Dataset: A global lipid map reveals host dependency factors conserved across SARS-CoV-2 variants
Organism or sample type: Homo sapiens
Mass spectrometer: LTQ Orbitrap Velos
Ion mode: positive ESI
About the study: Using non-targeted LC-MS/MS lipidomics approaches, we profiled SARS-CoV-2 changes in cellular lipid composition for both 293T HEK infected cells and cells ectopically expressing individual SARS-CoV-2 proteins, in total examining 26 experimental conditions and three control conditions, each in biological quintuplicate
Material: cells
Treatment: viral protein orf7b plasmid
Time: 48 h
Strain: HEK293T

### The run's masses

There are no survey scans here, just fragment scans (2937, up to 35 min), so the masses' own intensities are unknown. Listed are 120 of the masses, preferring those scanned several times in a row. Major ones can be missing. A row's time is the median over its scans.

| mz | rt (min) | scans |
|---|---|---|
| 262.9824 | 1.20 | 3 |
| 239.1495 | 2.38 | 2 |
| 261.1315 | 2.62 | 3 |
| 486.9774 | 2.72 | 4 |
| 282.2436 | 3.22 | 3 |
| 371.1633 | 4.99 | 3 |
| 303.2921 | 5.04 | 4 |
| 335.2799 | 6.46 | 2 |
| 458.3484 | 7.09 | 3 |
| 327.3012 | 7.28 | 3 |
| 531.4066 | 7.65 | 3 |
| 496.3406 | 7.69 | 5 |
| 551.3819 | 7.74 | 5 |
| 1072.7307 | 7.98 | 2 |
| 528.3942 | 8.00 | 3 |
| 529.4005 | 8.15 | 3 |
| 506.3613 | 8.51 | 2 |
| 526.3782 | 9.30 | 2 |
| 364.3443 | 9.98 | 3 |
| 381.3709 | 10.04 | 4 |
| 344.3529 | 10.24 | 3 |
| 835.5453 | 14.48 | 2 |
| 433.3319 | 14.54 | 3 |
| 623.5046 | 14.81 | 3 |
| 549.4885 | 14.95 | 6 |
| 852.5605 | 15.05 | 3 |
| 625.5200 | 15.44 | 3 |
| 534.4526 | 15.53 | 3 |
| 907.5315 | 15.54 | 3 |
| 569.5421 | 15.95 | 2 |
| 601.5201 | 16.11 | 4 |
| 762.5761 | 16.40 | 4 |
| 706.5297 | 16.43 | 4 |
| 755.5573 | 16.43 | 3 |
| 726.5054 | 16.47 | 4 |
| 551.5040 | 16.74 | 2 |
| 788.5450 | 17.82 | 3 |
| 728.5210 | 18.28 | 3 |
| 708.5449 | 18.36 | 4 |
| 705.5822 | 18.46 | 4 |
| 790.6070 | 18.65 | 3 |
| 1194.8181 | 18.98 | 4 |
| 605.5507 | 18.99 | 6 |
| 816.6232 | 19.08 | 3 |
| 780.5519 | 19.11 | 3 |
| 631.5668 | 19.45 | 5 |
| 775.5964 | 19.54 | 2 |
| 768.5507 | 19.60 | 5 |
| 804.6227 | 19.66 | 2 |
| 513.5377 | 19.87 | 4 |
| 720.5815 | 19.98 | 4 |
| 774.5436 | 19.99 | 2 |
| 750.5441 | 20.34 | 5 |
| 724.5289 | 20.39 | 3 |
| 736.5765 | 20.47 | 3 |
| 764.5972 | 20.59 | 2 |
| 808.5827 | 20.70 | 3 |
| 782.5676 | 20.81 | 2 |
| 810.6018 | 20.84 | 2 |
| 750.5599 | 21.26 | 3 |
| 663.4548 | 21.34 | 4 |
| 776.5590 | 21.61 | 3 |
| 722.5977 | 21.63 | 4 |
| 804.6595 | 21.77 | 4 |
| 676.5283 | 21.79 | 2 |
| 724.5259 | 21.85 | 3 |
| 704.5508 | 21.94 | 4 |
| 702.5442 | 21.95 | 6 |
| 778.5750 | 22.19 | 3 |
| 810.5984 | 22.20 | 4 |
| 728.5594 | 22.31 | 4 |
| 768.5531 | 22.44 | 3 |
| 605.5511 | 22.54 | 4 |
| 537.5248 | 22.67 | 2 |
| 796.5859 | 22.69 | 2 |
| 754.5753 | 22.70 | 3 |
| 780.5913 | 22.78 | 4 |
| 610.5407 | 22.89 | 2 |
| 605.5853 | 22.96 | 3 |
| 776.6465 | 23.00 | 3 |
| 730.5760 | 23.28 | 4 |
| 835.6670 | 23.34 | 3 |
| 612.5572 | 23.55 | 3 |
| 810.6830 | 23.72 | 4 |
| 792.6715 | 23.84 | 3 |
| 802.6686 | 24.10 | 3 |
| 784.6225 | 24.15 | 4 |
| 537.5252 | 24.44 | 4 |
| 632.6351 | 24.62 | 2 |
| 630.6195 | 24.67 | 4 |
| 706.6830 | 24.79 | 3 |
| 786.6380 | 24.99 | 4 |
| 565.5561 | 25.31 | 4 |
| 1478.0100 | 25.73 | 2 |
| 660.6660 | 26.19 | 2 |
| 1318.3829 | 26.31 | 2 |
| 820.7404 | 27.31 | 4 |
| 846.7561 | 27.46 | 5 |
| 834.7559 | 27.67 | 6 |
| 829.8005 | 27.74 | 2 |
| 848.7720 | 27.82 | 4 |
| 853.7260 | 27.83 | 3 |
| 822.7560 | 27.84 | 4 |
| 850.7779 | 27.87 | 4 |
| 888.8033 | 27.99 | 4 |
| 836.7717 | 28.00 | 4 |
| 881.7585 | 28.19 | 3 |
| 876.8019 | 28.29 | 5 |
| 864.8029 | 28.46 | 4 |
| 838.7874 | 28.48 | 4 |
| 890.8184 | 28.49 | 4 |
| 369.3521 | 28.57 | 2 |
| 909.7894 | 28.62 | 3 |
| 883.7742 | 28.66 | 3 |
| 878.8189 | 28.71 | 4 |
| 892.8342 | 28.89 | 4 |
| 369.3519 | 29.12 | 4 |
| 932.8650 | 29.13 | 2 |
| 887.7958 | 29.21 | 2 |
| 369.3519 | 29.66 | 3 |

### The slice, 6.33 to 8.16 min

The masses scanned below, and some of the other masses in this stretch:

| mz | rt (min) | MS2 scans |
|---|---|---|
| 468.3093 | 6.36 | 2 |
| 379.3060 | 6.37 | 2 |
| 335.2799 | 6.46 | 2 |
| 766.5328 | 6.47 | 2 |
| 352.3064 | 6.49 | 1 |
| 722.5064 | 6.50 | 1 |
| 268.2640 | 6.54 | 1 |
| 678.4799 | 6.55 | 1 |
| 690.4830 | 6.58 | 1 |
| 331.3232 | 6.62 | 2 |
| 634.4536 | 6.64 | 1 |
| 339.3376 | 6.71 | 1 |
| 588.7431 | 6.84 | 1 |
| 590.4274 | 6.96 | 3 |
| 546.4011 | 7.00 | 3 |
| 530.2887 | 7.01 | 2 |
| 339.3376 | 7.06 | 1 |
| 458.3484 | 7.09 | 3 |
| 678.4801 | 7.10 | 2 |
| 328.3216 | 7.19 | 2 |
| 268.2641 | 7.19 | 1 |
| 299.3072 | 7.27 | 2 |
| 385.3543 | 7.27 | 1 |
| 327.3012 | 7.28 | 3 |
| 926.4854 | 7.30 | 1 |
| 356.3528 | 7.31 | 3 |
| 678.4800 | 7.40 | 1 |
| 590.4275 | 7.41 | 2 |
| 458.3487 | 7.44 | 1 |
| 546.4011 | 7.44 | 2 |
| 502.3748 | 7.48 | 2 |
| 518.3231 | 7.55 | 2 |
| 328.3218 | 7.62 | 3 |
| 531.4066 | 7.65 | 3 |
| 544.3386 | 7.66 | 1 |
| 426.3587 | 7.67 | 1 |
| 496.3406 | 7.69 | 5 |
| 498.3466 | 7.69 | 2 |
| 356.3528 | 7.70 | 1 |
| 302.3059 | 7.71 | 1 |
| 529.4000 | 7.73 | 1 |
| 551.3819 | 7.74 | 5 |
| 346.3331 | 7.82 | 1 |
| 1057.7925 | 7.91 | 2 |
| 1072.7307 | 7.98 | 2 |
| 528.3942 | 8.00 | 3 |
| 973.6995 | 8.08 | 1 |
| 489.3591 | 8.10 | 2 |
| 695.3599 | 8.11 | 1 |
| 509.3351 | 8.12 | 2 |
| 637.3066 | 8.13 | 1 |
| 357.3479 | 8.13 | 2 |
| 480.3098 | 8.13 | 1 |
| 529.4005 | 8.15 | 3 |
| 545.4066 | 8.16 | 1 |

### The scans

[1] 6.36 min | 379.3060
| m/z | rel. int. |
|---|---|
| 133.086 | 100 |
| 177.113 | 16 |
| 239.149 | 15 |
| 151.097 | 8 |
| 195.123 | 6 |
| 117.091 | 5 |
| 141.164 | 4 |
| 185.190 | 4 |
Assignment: [M+H]+ of C20H42O6; a weak lead is 2-[2-[2-[2-(2-decoxyethoxy)ethoxy]ethoxy]ethoxy]ethanol, CCCCCCCCCCOCCOCCOCCOCCOCCO or something close to it.
Annotated peaks: 117.091 = C6H13O2+; 133.086 = C6H13O3+; 141.164 = C10H21+; 151.097 = C6H15O4+; 177.113 = C8H17O4+; 185.190 = C12H25O+; 195.123 = C8H19O5+; 239.149 = C10H23O6+

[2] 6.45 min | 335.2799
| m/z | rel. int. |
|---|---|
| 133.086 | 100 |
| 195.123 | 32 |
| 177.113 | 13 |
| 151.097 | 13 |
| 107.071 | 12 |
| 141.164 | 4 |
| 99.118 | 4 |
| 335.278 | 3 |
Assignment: [M+H]+ of C18H38O5; a weak lead is 2-[2-[2-(2-decoxyethoxy)ethoxy]ethoxy]ethanol, CCCCCCCCCCOCCOCCOCCOCCO or something close to it.
Annotated peaks: 107.071 = C4H11O3+; 141.164 = C10H21+; 151.097 = C6H15O4+; 195.123 = C8H19O5+; 335.278 = C18H39O5+ precursor

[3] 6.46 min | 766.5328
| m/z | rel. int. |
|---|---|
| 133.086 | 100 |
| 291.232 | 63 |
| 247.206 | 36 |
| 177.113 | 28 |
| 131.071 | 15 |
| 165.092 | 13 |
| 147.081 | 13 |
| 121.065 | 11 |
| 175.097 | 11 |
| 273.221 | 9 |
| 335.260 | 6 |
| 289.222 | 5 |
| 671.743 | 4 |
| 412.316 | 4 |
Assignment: [M+NH4]+ of C39H72O13; a weak lead is CCCCCCCCCc1ccc(OCCOCCOCCOCCOCCOCCOCCOCCOCCOCCOCCOCCO)cc1 or something close to it. Likely class: Phenol ethers.
Candidates for C39H72O13 [M+NH4]+, with the chance of each: CCCCCCCCCc1ccc(OCCOCCOCCOCCOCCOCCOCCOCCOCCOCCOCCOCCO)cc1: 36%; CCC(C)CCC(CC)c1ccc(OCCOCCOCCOCCOCCOCCOCCOCCOCCOCCOCCOCCO)cc1: 4%; CCCCCCC(C)(C)c1ccc(OCCOCCOCCOCCOCCOCCOCCOCCOCCOCCOCCOCCO)cc1: 3%; none of these: 57%
Annotated peaks: 121.065 = C8H9O+; 131.071 = C6H11O3+; 133.086 = C6H13O3+; 147.081 = C10H11O+; 165.092 = C10H13O2+; 175.097 = C8H15O4+; 177.113 = C8H17O4+; 247.206 = C17H27O+; 273.221 = C19H29O+; 291.232 = C19H31O2+; 335.260 = C21H35O3+

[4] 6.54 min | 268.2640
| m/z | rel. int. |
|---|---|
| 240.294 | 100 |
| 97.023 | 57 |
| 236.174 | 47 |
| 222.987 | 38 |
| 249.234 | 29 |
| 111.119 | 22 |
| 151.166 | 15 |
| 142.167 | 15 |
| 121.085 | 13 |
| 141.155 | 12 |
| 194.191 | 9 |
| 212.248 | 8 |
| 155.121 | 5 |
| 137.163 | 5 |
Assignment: Best ion formula, uncertain: C17H34NO+. This scan alone may not settle the call. Much of the strong signal is not assigned to this ion.

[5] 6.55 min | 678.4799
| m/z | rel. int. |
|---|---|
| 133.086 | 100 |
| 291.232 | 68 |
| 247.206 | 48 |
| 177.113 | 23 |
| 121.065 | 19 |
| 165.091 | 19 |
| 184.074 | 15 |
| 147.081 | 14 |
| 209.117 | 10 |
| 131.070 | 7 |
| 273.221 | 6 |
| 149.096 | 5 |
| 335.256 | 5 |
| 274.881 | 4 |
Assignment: [M+NH4]+ of C35H64O11; a weak lead is CCCCCCCCCc1ccc(OCCOCCOCCOCCOCCOCCOCCOCCOCCOCCO)cc1 or something close to it.
Candidates for C35H64O11 [M+NH4]+, with the chance of each: CCCCCCCCCc1ccc(OCCOCCOCCOCCOCCOCCOCCOCCOCCOCCO)cc1: 34%; CC(C)CC(C)CC(C)c1ccc(OCCOCCOCCOCCOCCOCCOCCOCCOCCOCCO)cc1: 6%; CCC(C)CCC(CC)c1ccc(OCCOCCOCCOCCOCCOCCOCCOCCOCCOCCO)cc1: 6%; CCCCCCC(C)(C)c1ccc(OCCOCCOCCOCCOCCOCCOCCOCCOCCOCCO)cc1: 4%; CC(C)CCCCCCc1ccc(OCCOCCOCCOCCOCCOCCOCCOCCOCCOCCO)cc1: 3%; none of these: 47%
Annotated peaks: 121.065 = C8H9O+; 131.070 = C6H11O3+; 133.086 = C6H13O3+; 147.081 = C10H11O+; 149.096 = C10H13O+; 165.091 = C10H13O2+; 177.113 = C8H17O4+; 209.117 = C12H17O3+; 247.206 = C17H27O+; 273.221 = C19H29O+; 291.232 = C19H31O2+

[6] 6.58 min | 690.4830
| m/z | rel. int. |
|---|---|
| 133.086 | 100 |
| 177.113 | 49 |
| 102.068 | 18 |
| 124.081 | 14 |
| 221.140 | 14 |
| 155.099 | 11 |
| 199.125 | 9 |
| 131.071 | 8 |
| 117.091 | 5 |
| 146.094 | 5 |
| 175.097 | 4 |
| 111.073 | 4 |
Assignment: Small ions: 133.086 C6H13O3+, 131.071 C6H11O3+, 117.091 C6H13O2+.

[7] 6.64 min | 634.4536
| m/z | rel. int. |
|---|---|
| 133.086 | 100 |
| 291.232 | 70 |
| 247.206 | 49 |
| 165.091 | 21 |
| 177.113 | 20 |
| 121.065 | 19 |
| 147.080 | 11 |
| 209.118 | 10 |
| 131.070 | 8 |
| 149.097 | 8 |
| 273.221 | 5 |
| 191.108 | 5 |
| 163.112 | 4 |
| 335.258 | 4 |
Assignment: [M+NH4]+ of C33H60O10; best candidate, uncertain: Nonoxynol-9, CCCCCCCCCc1ccc(OCCOCCOCCOCCOCCOCCOCCOCCOCCO)cc1. Likely class: Phenol ethers.
Candidates for C33H60O10 [M+NH4]+, with the chance of each: Nonoxynol-9, CCCCCCCCCc1ccc(OCCOCCOCCOCCOCCOCCOCCOCCOCCO)cc1: 51%; CCC(C)CCC(CC)c1ccc(OCCOCCOCCOCCOCCOCCOCCOCCOCCO)cc1: 7%; CCC(C)CC(C)(CC)c1ccc(OCCOCCOCCOCCOCCOCCOCCOCCOCCO)cc1: 6%; CCCCCCC(C)(C)c1ccc(OCCOCCOCCOCCOCCOCCOCCOCCOCCO)cc1: 5%; none of these: 31%
Annotated peaks: 121.065 = C8H9O+; 131.070 = C6H11O3+; 133.086 = C6H13O3+; 147.080 = C10H11O+; 149.097 = C10H13O+; 163.112 = C11H15O+; 165.091 = C10H13O2+; 177.113 = C8H17O4+; 191.108 = C12H15O2+; 209.118 = C12H17O3+; 247.206 = C17H27O+; 273.221 = C19H29O+; 291.232 = C19H31O2+

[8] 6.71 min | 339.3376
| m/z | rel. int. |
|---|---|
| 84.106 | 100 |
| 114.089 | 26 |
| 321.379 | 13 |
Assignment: The ion is C21H43N2O+. This scan alone may not settle the call. Much of the strong signal is not assigned to this ion.

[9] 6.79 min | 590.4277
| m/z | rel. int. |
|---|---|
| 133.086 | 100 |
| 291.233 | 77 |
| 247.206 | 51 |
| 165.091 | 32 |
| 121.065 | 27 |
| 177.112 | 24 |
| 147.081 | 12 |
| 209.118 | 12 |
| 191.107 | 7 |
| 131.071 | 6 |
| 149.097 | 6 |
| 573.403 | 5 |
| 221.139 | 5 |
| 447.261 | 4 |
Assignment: [M+NH4]+ of C31H56O9; a weak lead is CCCCCCCCCc1ccc(OCCOCCOCCOCCOCCOCCOCCOCCO)cc1 or something close to it.
Candidates for C31H56O9 [M+NH4]+, with the chance of each: CCCCCCCCCc1ccc(OCCOCCOCCOCCOCCOCCOCCOCCO)cc1: 32%; CCCCCCC(C)(C)c1ccc(OCCOCCOCCOCCOCCOCCOCCOCCO)cc1: 6%; CCC(C)CCC(CC)c1ccc(OCCOCCOCCOCCOCCOCCOCCOCCO)cc1: 4%; CCCCC(CCCC)c1ccc(OCCOCCOCCOCCOCCOCCOCCOCCO)cc1: 4%; CCCCCC(C)(CC)c1ccc(OCCOCCOCCOCCOCCOCCOCCOCCO)cc1: 3%; none of these: 51%
Annotated peaks: 121.065 = C8H9O+; 131.071 = C6H11O3+; 147.081 = C10H11O+; 149.097 = C10H13O+; 165.091 = C10H13O2+; 191.107 = C12H15O2+; 209.118 = C12H17O3+; 247.206 = C17H27O+; 291.233 = C19H31O2+; 447.261 = C22H39O9+

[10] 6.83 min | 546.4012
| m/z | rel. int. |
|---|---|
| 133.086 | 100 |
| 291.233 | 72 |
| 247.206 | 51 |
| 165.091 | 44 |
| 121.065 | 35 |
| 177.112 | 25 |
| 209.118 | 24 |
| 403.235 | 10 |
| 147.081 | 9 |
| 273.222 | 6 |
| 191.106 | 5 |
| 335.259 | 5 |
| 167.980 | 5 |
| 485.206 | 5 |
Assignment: [M+NH4]+ of C29H52O8; a weak lead is CCCCCCCCCc1ccc(OCCOCCOCCOCCOCCOCCOCCO)cc1 or something close to it.
Candidates for C29H52O8 [M+NH4]+, with the chance of each: CCCCCCCCCc1ccc(OCCOCCOCCOCCOCCOCCOCCO)cc1: 21%; CCCCCCC(C)(C)c1ccc(OCCOCCOCCOCCOCCOCCOCCO)cc1: 17%; none of these: 62%
Annotated peaks: 121.065 = C8H9O+; 147.081 = C10H11O+; 165.091 = C10H13O2+; 191.106 = C12H15O2+; 209.118 = C12H17O3+; 247.206 = C17H27O+; 273.222 = C19H29O+; 291.233 = C19H31O2+; 403.235 = C20H35O8+

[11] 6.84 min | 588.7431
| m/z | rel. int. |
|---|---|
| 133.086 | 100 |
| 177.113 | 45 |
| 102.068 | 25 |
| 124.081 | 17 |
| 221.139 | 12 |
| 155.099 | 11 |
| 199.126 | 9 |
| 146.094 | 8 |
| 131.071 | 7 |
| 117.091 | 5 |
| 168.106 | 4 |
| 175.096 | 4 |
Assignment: Small ions: 133.086 C6H13O3+, 131.071 C6H11O3+, 117.091 C6H13O2+.

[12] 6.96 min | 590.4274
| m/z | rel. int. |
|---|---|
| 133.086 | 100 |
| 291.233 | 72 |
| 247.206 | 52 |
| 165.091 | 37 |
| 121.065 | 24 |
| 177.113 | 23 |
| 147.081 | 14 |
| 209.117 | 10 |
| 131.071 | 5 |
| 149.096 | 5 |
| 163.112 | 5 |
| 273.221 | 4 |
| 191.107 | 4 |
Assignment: [M+NH4]+ of C31H56O9; a weak lead is CCCCCCCCCc1ccc(OCCOCCOCCOCCOCCOCCOCCOCCO)cc1 or something close to it.
Candidates for C31H56O9 [M+NH4]+, with the chance of each: CCCCCCCCCc1ccc(OCCOCCOCCOCCOCCOCCOCCOCCO)cc1: 29%; CCC(C)CCC(CC)c1ccc(OCCOCCOCCOCCOCCOCCOCCOCCO)cc1: 4%; CCCCCCC(C)(C)c1ccc(OCCOCCOCCOCCOCCOCCOCCOCCO)cc1: 4%; CCCCC(CCCC)c1ccc(OCCOCCOCCOCCOCCOCCOCCOCCO)cc1: 3%; none of these: 60%
Annotated peaks: 121.065 = C8H9O+; 131.071 = C6H11O3+; 147.081 = C10H11O+; 149.096 = C10H13O+; 163.112 = C11H15O+; 165.091 = C10H13O2+; 209.117 = C12H17O3+; 247.206 = C17H27O+; 273.221 = C19H29O+; 291.233 = C19H31O2+

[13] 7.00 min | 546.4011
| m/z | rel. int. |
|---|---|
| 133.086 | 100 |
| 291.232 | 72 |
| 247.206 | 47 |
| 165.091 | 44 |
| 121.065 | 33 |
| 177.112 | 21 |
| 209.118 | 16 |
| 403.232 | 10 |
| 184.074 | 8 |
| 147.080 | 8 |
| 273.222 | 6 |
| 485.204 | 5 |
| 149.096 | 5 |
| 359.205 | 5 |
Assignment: [M+NH4]+ of C29H52O8; a weak lead is CCCCCCCCCc1ccc(OCCOCCOCCOCCOCCOCCOCCO)cc1 or something close to it.
Candidates for C29H52O8 [M+NH4]+, with the chance of each: CCCCCCCCCc1ccc(OCCOCCOCCOCCOCCOCCOCCO)cc1: 21%; CCCCCCC(C)(C)c1ccc(OCCOCCOCCOCCOCCOCCOCCO)cc1: 17%; none of these: 62%
Annotated peaks: 121.065 = C8H9O+; 147.080 = C10H11O+; 149.096 = C10H13O+; 165.091 = C10H13O2+; 209.118 = C12H17O3+; 247.206 = C17H27O+; 273.222 = C19H29O+; 291.232 = C19H31O2+

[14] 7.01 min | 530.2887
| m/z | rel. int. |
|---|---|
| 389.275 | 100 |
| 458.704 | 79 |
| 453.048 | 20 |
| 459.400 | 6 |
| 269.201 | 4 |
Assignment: Best ion formula, uncertain: C26H45NO8P+.

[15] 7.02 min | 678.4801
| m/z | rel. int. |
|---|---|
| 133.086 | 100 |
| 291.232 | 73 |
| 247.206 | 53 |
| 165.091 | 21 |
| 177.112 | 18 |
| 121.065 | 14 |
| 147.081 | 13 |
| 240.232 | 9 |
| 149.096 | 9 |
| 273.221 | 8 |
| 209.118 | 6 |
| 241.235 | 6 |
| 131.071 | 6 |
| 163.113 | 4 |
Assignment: [M+NH4]+ of C35H64O11; a weak lead is CCCCCCCCCc1ccc(OCCOCCOCCOCCOCCOCCOCCOCCOCCOCCO)cc1 or something close to it. Likely class: Phenol ethers.
Candidates for C35H64O11 [M+NH4]+, with the chance of each: CCCCCCCCCc1ccc(OCCOCCOCCOCCOCCOCCOCCOCCOCCOCCO)cc1: 34%; CC(C)CC(C)CC(C)c1ccc(OCCOCCOCCOCCOCCOCCOCCOCCOCCOCCO)cc1: 6%; CCC(C)CCC(CC)c1ccc(OCCOCCOCCOCCOCCOCCOCCOCCOCCOCCO)cc1: 6%; CCCCCCC(C)(C)c1ccc(OCCOCCOCCOCCOCCOCCOCCOCCOCCOCCO)cc1: 4%; CC(C)CCCCCCc1ccc(OCCOCCOCCOCCOCCOCCOCCOCCOCCOCCO)cc1: 3%; none of these: 47%
Annotated peaks: 121.065 = C8H9O+; 131.071 = C6H11O3+; 133.086 = C6H13O3+; 147.081 = C10H11O+; 149.096 = C10H13O+; 165.091 = C10H13O2+; 177.112 = C8H17O4+; 209.118 = C12H17O3+; 240.232 = C15H30NO+; 247.206 = C17H27O+; 273.221 = C19H29O+; 291.232 = C19H31O2+

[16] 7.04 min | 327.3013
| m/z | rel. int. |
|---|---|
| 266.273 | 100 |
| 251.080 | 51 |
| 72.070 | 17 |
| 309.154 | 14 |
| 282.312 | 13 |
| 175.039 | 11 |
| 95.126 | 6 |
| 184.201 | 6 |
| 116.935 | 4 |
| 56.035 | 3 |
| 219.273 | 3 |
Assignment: Best ion formula, uncertain: C19H39N2O2+. Much of the strong signal is not assigned to this ion.

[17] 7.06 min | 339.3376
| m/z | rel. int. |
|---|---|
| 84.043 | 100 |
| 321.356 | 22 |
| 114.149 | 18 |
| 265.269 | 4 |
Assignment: Best ion formula, uncertain: C21H43N2O+. This scan alone may not settle the call. Much of the strong signal is not assigned to this ion.

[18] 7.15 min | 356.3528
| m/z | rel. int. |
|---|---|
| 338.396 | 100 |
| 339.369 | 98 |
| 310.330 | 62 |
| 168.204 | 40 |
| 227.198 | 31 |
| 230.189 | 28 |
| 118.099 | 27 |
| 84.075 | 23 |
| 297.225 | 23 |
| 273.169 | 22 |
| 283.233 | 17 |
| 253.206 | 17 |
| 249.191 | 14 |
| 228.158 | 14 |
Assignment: Best ion formula, uncertain: C22H46NO2+. Much of the strong signal is not assigned to this ion.

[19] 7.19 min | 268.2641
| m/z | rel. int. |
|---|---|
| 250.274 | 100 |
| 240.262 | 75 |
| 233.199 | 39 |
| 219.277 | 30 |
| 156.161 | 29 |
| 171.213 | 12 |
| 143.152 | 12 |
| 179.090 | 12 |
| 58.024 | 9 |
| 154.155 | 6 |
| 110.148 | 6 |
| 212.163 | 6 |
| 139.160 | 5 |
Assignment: Best ion formula, uncertain: C17H34NO+. This scan alone may not settle the call. Much of the strong signal is not assigned to this ion.

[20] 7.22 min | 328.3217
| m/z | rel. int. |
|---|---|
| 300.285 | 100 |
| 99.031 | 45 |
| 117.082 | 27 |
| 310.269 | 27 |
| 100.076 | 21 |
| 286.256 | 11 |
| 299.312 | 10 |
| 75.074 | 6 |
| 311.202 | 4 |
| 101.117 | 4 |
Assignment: Best ion formula, uncertain: C20H42NO2+. Much of the strong signal is not assigned to this ion.

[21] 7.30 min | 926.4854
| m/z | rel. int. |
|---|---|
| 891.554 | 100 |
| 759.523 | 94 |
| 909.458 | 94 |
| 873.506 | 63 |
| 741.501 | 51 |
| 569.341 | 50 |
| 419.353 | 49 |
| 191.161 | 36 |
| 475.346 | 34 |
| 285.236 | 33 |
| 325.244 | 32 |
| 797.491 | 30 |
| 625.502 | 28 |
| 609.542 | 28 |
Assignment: The ion is C57H68NO10+. This scan alone may not settle the call. Much of the strong signal is not assigned to this ion.

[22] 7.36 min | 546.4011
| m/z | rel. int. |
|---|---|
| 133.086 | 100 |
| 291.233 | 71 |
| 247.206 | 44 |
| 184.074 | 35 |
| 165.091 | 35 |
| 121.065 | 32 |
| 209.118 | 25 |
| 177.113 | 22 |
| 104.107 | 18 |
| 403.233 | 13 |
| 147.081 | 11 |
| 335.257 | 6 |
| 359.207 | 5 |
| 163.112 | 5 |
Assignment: Candidate ion formulas, none certain: C29H56NO8+ 0.82. Assuming C29H56NO8+: assigned ions: 403.233 C20H35O8+, 359.207 C18H31O7+, 291.233 C19H31O2+, 247.206 C17H27O+, 209.118 C12H17O3+, 165.091 C10H13O2+, 163.112 C11H15O+, 147.081 C10H11O+, 121.065 C8H9O+.

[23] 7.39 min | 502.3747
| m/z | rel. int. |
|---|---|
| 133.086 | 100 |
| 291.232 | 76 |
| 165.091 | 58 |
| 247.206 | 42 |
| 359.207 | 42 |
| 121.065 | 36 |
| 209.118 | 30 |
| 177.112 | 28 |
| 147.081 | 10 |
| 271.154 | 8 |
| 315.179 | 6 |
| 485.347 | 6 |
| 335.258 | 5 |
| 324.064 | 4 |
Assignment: [M+NH4]+ of C27H48O7; a weak lead is CCCCCCCCCc1ccc(OCCOCCOCCOCCOCCOCCO)cc1 or something close to it.
Candidates for C27H48O7 [M+NH4]+, with the chance of each: CCCCCCCCCc1ccc(OCCOCCOCCOCCOCCOCCO)cc1: 37%; CCCCCCC(C)(C)c1ccc(OCCOCCOCCOCCOCCOCCO)cc1: 29%; CCC(C)CCC(CC)c1ccc(OCCOCCOCCOCCOCCOCCO)cc1: 4%; none of these: 30%
Annotated peaks: 121.065 = C8H9O+; 147.081 = C10H11O+; 165.091 = C10H13O2+; 209.118 = C12H17O3+; 247.206 = C17H27O+; 271.154 = C14H23O5+; 359.207 = C18H31O7+; 485.347 = C27H49O7+ (NH3 lost)

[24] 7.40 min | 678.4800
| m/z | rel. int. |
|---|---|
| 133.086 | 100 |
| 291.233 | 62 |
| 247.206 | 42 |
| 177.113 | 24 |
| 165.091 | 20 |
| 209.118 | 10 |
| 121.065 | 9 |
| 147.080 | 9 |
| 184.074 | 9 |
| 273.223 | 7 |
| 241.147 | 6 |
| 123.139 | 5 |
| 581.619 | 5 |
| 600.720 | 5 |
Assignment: [M+NH4]+ of C35H64O11; a weak lead is CCCCCCCCCc1ccc(OCCOCCOCCOCCOCCOCCOCCOCCOCCOCCO)cc1 or something close to it.
Candidates for C35H64O11 [M+NH4]+, with the chance of each: CCCCCCCCCc1ccc(OCCOCCOCCOCCOCCOCCOCCOCCOCCOCCO)cc1: 34%; CC(C)CC(C)CC(C)c1ccc(OCCOCCOCCOCCOCCOCCOCCOCCOCCOCCO)cc1: 6%; CCC(C)CCC(CC)c1ccc(OCCOCCOCCOCCOCCOCCOCCOCCOCCOCCO)cc1: 6%; CCCCCCC(C)(C)c1ccc(OCCOCCOCCOCCOCCOCCOCCOCCOCCOCCO)cc1: 4%; CC(C)CCCCCCc1ccc(OCCOCCOCCOCCOCCOCCOCCOCCOCCOCCO)cc1: 3%; none of these: 47%
Annotated peaks: 121.065 = C8H9O+; 133.086 = C6H13O3+; 147.080 = C10H11O+; 165.091 = C10H13O2+; 177.113 = C8H17O4+; 209.118 = C12H17O3+; 247.206 = C17H27O+; 291.233 = C19H31O2+

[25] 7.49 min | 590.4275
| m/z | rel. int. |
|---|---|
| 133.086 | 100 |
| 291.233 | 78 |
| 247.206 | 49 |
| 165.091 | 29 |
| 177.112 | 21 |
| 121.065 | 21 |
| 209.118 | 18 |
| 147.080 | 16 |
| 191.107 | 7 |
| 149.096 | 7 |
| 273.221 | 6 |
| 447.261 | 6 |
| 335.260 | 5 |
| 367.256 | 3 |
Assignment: [M+NH4]+ of C31H56O9; a weak lead is CCCCCCCCCc1ccc(OCCOCCOCCOCCOCCOCCOCCOCCO)cc1 or something close to it.
Candidates for C31H56O9 [M+NH4]+, with the chance of each: CCCCCCCCCc1ccc(OCCOCCOCCOCCOCCOCCOCCOCCO)cc1: 29%; CCC(C)CCC(CC)c1ccc(OCCOCCOCCOCCOCCOCCOCCOCCO)cc1: 4%; CCCCCCC(C)(C)c1ccc(OCCOCCOCCOCCOCCOCCOCCOCCO)cc1: 4%; CCCCC(CCCC)c1ccc(OCCOCCOCCOCCOCCOCCOCCOCCO)cc1: 3%; none of these: 60%
Annotated peaks: 121.065 = C8H9O+; 147.080 = C10H11O+; 149.096 = C10H13O+; 165.091 = C10H13O2+; 191.107 = C12H15O2+; 209.118 = C12H17O3+; 247.206 = C17H27O+; 273.221 = C19H29O+; 291.233 = C19H31O2+; 447.261 = C22H39O9+

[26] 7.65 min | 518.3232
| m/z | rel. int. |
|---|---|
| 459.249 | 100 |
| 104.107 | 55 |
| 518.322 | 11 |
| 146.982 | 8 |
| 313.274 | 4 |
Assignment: Probably LPC 16:0, C24H50NO7P, as [M+Na]+.
Annotated peaks: 104.107 = C5H14NO+; 146.982 = C2H5NaO4P+; 313.274 = C19H37O3+; 459.249 = C21H41NaO7P+ (C3H9N lost); 518.322 = C24H50NNaO7P+ precursor

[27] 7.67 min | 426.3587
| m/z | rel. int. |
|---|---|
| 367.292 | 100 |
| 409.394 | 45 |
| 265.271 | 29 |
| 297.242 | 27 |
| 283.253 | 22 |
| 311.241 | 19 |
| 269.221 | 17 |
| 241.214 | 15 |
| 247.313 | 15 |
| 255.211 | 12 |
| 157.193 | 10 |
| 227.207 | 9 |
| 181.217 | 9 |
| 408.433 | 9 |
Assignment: Best ion formula, uncertain: C25H48NO4+. Much of the strong signal is not assigned to this ion.

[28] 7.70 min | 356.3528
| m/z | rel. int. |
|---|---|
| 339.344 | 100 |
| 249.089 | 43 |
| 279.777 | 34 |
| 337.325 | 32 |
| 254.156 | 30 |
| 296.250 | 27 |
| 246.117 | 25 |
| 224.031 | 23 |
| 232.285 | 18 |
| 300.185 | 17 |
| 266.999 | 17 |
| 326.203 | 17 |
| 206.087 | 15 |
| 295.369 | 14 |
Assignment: Best ion formula, uncertain: C22H46NO2+. Much of the strong signal is not assigned to this ion.

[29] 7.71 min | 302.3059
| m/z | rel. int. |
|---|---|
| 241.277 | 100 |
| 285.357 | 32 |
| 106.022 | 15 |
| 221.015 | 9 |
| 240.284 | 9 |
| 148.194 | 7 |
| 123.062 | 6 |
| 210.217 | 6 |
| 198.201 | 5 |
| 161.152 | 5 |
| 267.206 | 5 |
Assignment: The ion is C18H40NO2+.
Candidates for C18H36O2 [M+NH4]+, with the chance of each: stearic acid, CCCCCCCCCCCCCCCCCC(=O)O: 7%; none of these: 93%

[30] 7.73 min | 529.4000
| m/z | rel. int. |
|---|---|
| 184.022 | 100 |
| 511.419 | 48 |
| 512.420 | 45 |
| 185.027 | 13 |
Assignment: Best ion formula, uncertain: C32H53N2O4+. This scan alone may not settle the call. Much of the strong signal is not assigned to this ion.

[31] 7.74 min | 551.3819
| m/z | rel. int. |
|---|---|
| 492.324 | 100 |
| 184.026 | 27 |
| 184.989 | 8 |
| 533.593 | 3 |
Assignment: Best ion formula, uncertain: C32H52N2NaO4+. Another ion of the same compound would help confirm this.

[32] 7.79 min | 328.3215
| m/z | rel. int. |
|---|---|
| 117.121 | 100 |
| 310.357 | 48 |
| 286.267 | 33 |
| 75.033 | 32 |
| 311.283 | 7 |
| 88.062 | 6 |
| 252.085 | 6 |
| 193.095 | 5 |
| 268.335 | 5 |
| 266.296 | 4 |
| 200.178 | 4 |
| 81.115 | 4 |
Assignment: Best ion formula, uncertain: C20H42NO2+. Much of the strong signal is not assigned to this ion.

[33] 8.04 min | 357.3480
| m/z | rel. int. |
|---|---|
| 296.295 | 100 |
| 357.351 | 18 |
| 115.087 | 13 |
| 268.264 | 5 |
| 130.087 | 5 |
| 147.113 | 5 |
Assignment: C21H45N2O2+; most likely C21H44N2O2 as [M+H]+. No structure assigned.
Candidates for C21H44N2O2 [M+H]+, with the chance of each: 3-(hexadecanoylamino)-N,N-dimethylpropan-1-amine oxide, CCCCCCCCCCCCCCCC(=O)NCCC[N+](C)(C)[O-]: 15%; N-[3-(2-hydroxyethylamino)propyl]hexadecanamide, CCCCCCCCCCCCCCCC(=O)NCCCNCCO: 7%; none of these: 78%
Annotated peaks: 115.087 = C5H11N2O+; 130.087 = C6H12NO2+; 147.113 = C6H15N2O2+; 268.264 = C17H34NO+ (C4H11NO lost); 296.295 = C19H38NO+ (C2H7NO lost); 357.351 = C21H45N2O2+ precursor

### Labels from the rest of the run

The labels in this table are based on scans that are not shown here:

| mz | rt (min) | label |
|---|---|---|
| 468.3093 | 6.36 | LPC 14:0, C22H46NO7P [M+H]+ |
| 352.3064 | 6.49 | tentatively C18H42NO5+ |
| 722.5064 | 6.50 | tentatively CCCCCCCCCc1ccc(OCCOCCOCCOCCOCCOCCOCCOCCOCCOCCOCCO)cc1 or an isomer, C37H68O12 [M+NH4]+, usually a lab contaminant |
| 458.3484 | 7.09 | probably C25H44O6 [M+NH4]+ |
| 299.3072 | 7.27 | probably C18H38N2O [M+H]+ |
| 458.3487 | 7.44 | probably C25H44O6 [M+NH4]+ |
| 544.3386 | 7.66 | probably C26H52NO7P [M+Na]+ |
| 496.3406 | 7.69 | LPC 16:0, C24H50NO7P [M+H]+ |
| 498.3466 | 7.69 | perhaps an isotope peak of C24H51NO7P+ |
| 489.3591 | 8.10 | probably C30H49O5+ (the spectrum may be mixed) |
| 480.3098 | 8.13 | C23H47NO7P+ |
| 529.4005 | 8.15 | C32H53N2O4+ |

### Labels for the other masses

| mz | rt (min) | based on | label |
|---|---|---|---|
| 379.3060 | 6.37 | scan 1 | tentatively 2-[2-[2-[2-(2-decoxyethoxy)ethoxy]ethoxy]ethoxy]ethanol or an isomer, C20H42O6 [M+H]+, usually a lab contaminant |
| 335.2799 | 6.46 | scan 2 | tentatively 2-[2-[2-(2-decoxyethoxy)ethoxy]ethoxy]ethanol or an isomer, C18H38O5 [M+H]+, usually a lab contaminant |
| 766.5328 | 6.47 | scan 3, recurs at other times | tentatively CCCCCCCCCc1ccc(OCCOCCOCCOCCOCCOCCOCCOCCOCCOCCOCCOCCO)cc1 or an isomer, C39H72O13 [M+NH4]+, usually a lab contaminant (perhaps background, or a peak's tail) |
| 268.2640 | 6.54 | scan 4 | tentatively C17H34NO+ (the spectrum may be mixed) |
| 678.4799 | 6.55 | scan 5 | tentatively CCCCCCCCCc1ccc(OCCOCCOCCOCCOCCOCCOCCOCCOCCOCCO)cc1 or an isomer, C35H64O11 [M+NH4]+, usually a lab contaminant |
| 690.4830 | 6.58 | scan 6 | unassigned |
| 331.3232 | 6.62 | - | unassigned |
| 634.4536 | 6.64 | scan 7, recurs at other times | tentatively Nonoxynol-9, C33H60O10 [M+NH4]+, usually a lab contaminant (perhaps background, or a peak's tail) |
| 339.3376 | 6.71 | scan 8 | probably C21H43N2O+ (the spectrum may be mixed) |
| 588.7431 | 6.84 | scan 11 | unassigned |
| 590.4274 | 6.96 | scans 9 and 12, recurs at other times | tentatively CCCCCCCCCc1ccc(OCCOCCOCCOCCOCCOCCOCCOCCO)cc1 or an isomer, C31H56O9 [M+NH4]+, usually a lab contaminant (perhaps background, or a peak's tail) |
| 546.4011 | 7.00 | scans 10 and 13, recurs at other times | tentatively CCCCCCCCCc1ccc(OCCOCCOCCOCCOCCOCCOCCO)cc1 or an isomer, C29H52O8 [M+NH4]+, usually a lab contaminant (perhaps background, or a peak's tail) |
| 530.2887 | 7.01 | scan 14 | tentatively C26H45NO8P+ |
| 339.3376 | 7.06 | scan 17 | tentatively C21H43N2O+ (the spectrum may be mixed) |
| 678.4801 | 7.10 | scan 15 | tentatively CCCCCCCCCc1ccc(OCCOCCOCCOCCOCCOCCOCCOCCOCCOCCO)cc1 or an isomer, C35H64O11 [M+NH4]+, usually a lab contaminant |
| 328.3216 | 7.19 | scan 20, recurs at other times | tentatively C20H42NO2+ (the spectrum may be mixed) (perhaps background, or a peak's tail) |
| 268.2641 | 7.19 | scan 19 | tentatively C17H34NO+ (the spectrum may be mixed) |
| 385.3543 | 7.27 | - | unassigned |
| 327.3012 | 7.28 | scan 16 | tentatively C19H39N2O2+ (the spectrum may be mixed) |
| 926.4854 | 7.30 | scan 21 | probably C57H68NO10+ (the spectrum may be mixed) |
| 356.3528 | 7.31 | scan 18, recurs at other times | tentatively C22H46NO2+ (the spectrum may be mixed) (perhaps background, or a peak's tail) |
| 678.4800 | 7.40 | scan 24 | tentatively CCCCCCCCCc1ccc(OCCOCCOCCOCCOCCOCCOCCOCCOCCOCCO)cc1 or an isomer, C35H64O11 [M+NH4]+, usually a lab contaminant |
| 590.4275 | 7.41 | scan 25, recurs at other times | tentatively CCCCCCCCCc1ccc(OCCOCCOCCOCCOCCOCCOCCOCCO)cc1 or an isomer, C31H56O9 [M+NH4]+, usually a lab contaminant (perhaps background, or a peak's tail) |
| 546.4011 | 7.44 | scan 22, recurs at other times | unassigned (perhaps background, or a peak's tail) |
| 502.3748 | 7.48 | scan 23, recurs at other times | tentatively CCCCCCCCCc1ccc(OCCOCCOCCOCCOCCOCCO)cc1 or an isomer, C27H48O7 [M+NH4]+, usually a lab contaminant (perhaps background, or a peak's tail) |
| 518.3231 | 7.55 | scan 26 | likely LPC 16:0, C24H50NO7P [M+Na]+ |
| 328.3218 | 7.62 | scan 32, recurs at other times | tentatively C20H42NO2+ (the spectrum may be mixed) (perhaps background, or a peak's tail) |
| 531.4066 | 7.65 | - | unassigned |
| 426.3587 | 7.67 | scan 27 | tentatively C25H48NO4+ (the spectrum may be mixed) |
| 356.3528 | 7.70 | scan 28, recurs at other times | tentatively C22H46NO2+ (the spectrum may be mixed) (perhaps background, or a peak's tail) |
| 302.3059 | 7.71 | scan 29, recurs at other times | C18H40NO2+ (perhaps background, or a peak's tail) |
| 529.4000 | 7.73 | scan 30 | tentatively C32H53N2O4+ (the spectrum may be mixed) |
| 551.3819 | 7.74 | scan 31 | tentatively C32H52N2NaO4+ |
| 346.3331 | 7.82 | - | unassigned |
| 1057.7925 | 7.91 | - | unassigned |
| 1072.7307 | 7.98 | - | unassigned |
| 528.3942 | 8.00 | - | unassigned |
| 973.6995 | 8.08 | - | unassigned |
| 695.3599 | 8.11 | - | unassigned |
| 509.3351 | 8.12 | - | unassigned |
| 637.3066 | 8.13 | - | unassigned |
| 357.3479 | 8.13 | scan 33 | probably C21H44N2O2 [M+H]+ |
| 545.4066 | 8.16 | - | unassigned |